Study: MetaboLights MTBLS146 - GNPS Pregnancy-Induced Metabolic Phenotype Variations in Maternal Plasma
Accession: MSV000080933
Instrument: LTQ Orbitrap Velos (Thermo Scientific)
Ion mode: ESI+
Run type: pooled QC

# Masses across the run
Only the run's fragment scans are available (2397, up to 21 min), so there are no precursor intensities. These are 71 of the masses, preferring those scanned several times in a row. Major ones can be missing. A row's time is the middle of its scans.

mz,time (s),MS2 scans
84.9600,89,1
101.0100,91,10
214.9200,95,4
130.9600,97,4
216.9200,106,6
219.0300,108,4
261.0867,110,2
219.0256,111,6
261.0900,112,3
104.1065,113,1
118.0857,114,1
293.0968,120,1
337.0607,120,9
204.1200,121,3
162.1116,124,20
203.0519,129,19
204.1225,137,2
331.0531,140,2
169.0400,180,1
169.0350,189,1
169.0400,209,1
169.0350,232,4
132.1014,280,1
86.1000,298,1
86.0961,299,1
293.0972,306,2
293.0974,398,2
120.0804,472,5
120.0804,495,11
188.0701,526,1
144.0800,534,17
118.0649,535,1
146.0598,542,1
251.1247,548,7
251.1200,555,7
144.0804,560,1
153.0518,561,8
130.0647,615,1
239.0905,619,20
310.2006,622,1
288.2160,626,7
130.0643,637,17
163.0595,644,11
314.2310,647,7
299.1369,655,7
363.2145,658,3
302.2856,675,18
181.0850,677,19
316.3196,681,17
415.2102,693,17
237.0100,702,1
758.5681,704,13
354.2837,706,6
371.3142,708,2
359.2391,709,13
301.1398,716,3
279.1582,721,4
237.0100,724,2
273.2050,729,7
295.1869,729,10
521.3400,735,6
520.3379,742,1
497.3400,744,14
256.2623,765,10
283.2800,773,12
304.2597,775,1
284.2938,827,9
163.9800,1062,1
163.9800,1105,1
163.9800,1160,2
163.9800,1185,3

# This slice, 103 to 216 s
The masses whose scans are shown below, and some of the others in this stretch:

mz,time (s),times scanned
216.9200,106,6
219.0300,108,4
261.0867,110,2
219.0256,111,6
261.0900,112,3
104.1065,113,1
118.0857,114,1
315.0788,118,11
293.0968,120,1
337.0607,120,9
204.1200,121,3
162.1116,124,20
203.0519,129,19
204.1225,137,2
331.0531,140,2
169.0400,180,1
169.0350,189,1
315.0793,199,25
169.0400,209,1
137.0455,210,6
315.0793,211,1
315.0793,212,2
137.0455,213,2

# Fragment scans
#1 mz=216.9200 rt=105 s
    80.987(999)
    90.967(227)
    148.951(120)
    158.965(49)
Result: Reads as inorganic or metal-containing ion.

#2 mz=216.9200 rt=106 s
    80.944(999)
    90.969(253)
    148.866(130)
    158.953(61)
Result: Reads as inorganic or metal-containing ion.

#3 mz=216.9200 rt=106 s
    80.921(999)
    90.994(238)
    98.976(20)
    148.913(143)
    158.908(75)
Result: Reads as inorganic or metal-containing ion. This scan alone may not settle the call.

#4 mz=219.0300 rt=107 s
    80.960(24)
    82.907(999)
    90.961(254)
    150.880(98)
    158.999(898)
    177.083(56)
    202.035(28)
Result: Reads as inorganic or metal-containing ion. This scan alone may not settle the call.

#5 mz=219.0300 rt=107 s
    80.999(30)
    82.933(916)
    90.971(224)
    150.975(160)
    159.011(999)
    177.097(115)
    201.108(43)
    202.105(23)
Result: Reads as inorganic or metal-containing ion. This scan alone may not settle the call.

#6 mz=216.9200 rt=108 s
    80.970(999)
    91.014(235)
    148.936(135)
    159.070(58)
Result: Reads as inorganic or metal-containing ion. This scan alone may not settle the call.

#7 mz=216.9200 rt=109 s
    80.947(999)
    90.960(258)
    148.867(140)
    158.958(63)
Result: Reads as inorganic or metal-containing ion.

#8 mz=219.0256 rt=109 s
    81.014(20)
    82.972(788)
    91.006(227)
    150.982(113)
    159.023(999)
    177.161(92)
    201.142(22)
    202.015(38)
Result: Reads as inorganic or metal-containing ion. This scan alone may not settle the call.

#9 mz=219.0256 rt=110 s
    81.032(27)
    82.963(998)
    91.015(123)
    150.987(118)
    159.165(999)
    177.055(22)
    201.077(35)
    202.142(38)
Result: Reads as inorganic or metal-containing ion. This scan alone may not settle the call.

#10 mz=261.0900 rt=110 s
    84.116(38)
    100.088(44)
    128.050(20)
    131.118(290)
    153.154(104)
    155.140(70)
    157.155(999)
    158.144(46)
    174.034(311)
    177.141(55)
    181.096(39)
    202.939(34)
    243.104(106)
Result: Ion formula C8H18N2NaO4S+; adduct and structure open. This scan alone may not settle the call. Much of the strong signal is not assigned to this ion.

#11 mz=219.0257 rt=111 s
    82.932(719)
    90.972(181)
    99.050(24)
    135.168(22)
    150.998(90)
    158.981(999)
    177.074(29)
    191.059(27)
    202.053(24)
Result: Reads as inorganic or metal-containing ion.

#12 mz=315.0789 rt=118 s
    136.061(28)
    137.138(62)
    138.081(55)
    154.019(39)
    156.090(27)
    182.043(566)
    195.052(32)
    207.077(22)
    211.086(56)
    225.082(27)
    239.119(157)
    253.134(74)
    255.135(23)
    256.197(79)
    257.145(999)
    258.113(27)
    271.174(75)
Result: Ion formula C10H16N2NaO8+; adduct and structure open. This scan alone may not settle the call. Much of the strong signal is not assigned to this ion.

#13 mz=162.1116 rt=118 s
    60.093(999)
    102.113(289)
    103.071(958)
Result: Ion formula probably C7H16NO3+. This scan alone may not settle the call. Much of the strong signal is not assigned to this ion.

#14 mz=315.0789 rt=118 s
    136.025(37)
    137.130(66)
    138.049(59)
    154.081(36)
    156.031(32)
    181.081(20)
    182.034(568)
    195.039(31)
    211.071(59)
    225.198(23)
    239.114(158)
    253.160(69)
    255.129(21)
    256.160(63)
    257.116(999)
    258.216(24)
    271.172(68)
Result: Ion formula probably C10H16N2NaO8+. This scan alone may not settle the call. Much of the strong signal is not assigned to this ion.

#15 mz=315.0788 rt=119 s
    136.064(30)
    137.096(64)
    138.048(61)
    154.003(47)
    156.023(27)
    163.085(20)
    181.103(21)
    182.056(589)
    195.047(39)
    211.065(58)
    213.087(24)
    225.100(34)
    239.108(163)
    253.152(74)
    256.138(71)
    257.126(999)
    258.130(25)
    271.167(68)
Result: Ion formula C10H16N2NaO8+; adduct and structure open. This scan alone may not settle the call. Much of the strong signal is not assigned to this ion.

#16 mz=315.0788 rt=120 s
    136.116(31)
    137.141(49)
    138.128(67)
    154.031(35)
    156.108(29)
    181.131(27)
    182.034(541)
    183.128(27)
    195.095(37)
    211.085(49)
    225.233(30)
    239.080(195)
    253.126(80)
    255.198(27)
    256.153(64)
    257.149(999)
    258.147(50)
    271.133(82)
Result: Ion formula probably C10H16N2NaO8+. This scan alone may not settle the call. Much of the strong signal is not assigned to this ion.

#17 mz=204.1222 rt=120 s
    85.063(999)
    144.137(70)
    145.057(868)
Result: Ion formula C9H18NO4+; adduct and structure open. This scan alone may not settle the call.

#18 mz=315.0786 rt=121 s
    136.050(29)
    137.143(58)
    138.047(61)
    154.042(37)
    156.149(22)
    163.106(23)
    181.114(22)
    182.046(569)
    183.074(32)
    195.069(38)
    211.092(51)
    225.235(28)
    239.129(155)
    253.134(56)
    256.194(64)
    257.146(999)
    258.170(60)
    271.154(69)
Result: Ion formula C10H16N2NaO8+; adduct and structure open. This scan alone may not settle the call. Much of the strong signal is not assigned to this ion.

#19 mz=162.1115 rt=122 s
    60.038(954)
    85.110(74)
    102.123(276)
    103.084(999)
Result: Ion formula probably C7H16NO3+. This scan alone may not settle the call. Much of the strong signal is not assigned to this ion.

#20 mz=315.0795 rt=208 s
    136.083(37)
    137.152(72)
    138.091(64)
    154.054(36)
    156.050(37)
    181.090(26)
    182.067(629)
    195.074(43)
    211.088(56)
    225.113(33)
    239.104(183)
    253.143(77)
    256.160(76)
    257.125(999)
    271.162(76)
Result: Ion formula probably C10H16N2NaO8+. This scan alone may not settle the call. Much of the strong signal is not assigned to this ion.

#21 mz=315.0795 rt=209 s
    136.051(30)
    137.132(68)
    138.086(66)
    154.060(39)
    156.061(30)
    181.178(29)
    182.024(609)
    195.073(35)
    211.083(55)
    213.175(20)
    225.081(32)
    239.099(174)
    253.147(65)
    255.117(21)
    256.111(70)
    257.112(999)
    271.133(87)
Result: Ion formula probably C10H16N2NaO8+. This scan alone may not settle the call. Much of the strong signal is not assigned to this ion.

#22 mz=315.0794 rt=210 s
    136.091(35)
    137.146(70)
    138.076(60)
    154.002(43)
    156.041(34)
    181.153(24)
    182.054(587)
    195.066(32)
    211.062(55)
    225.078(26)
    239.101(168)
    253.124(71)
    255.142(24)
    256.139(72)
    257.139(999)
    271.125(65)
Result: Ion formula probably C10H16N2NaO8+. This scan alone may not settle the call. Much of the strong signal is not assigned to this ion.

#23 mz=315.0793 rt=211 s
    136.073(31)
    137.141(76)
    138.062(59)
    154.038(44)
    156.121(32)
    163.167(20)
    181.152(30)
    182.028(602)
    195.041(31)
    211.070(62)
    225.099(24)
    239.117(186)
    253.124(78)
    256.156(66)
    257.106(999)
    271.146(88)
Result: Ion formula probably C10H16N2NaO8+. This scan alone may not settle the call. Much of the strong signal is not assigned to this ion.

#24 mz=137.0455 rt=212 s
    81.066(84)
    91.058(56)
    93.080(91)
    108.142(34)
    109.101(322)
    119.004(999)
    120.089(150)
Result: Ion formula probably C5H5N4O+. This scan alone may not settle the call. Much of the strong signal is not assigned to this ion.

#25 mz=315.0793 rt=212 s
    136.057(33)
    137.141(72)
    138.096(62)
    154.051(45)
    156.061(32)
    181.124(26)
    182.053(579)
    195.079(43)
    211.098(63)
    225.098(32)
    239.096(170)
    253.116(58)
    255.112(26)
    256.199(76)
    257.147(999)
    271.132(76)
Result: Ion formula probably C10H16N2NaO8+. This scan alone may not settle the call. Much of the strong signal is not assigned to this ion.

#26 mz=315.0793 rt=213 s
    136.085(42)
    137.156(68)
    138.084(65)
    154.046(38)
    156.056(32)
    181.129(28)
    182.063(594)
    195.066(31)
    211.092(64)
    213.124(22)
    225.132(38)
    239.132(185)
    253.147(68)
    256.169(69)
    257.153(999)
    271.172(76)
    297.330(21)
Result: Ion formula probably C10H16N2NaO8+. This scan alone may not settle the call. Much of the strong signal is not assigned to this ion.

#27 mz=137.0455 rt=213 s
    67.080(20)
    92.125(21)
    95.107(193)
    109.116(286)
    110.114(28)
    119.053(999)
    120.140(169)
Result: Ion formula probably C5H5N4O+. This scan alone may not settle the call. Much of the strong signal is not assigned to this ion.

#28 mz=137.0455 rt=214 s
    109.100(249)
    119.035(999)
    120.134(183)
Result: Losses from the precursor: H2O to 119.035. Ion C5H5N4O+, likely [M+H]+ of C5H4N4O; structure open.
Candidates for C5H4N4O [M+H]+, with the chance of each:
- Hypoxanthine, Oc1ncnc2nc[nH]c12 (0.26)
- 2-Hydroxypurine, O=c1ncc2[nH]cnc2[nH]1 (0.07)
- something else (0.67)

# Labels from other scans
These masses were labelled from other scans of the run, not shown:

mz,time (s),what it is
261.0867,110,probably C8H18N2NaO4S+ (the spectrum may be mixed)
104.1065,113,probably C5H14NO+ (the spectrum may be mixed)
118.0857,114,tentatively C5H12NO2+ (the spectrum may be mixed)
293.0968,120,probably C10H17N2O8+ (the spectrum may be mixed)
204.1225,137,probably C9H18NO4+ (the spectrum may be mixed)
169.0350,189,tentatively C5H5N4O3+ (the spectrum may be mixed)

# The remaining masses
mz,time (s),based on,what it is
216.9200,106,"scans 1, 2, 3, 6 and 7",probably an inorganic or metal-containing ion
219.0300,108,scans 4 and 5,probably an inorganic or metal-containing ion
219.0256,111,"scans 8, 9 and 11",probably an inorganic or metal-containing ion
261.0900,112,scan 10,probably C8H18N2NaO4S+ (the spectrum may be mixed)
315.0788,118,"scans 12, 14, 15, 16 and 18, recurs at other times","probably C10H16N2NaO8+ (the spectrum may be mixed) (perhaps background, or a peak's tail)"
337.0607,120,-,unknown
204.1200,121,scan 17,probably C9H18NO4+
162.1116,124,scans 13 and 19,tentatively C7H16NO3+ (the spectrum may be mixed)
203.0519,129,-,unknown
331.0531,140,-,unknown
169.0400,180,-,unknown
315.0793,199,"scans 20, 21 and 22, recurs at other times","tentatively C10H16N2NaO8+ (the spectrum may be mixed) (perhaps background, or a peak's tail)"
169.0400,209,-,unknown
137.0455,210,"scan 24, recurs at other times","tentatively C5H5N4O+ (the spectrum may be mixed) (perhaps background, or a peak's tail)"
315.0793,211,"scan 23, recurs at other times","tentatively C10H16N2NaO8+ (the spectrum may be mixed) (perhaps background, or a peak's tail)"
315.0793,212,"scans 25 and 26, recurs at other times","tentatively C10H16N2NaO8+ (the spectrum may be mixed) (perhaps background, or a peak's tail)"
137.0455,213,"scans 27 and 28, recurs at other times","probably C5H4N4O [M+H]+ (perhaps background, or a peak's tail)"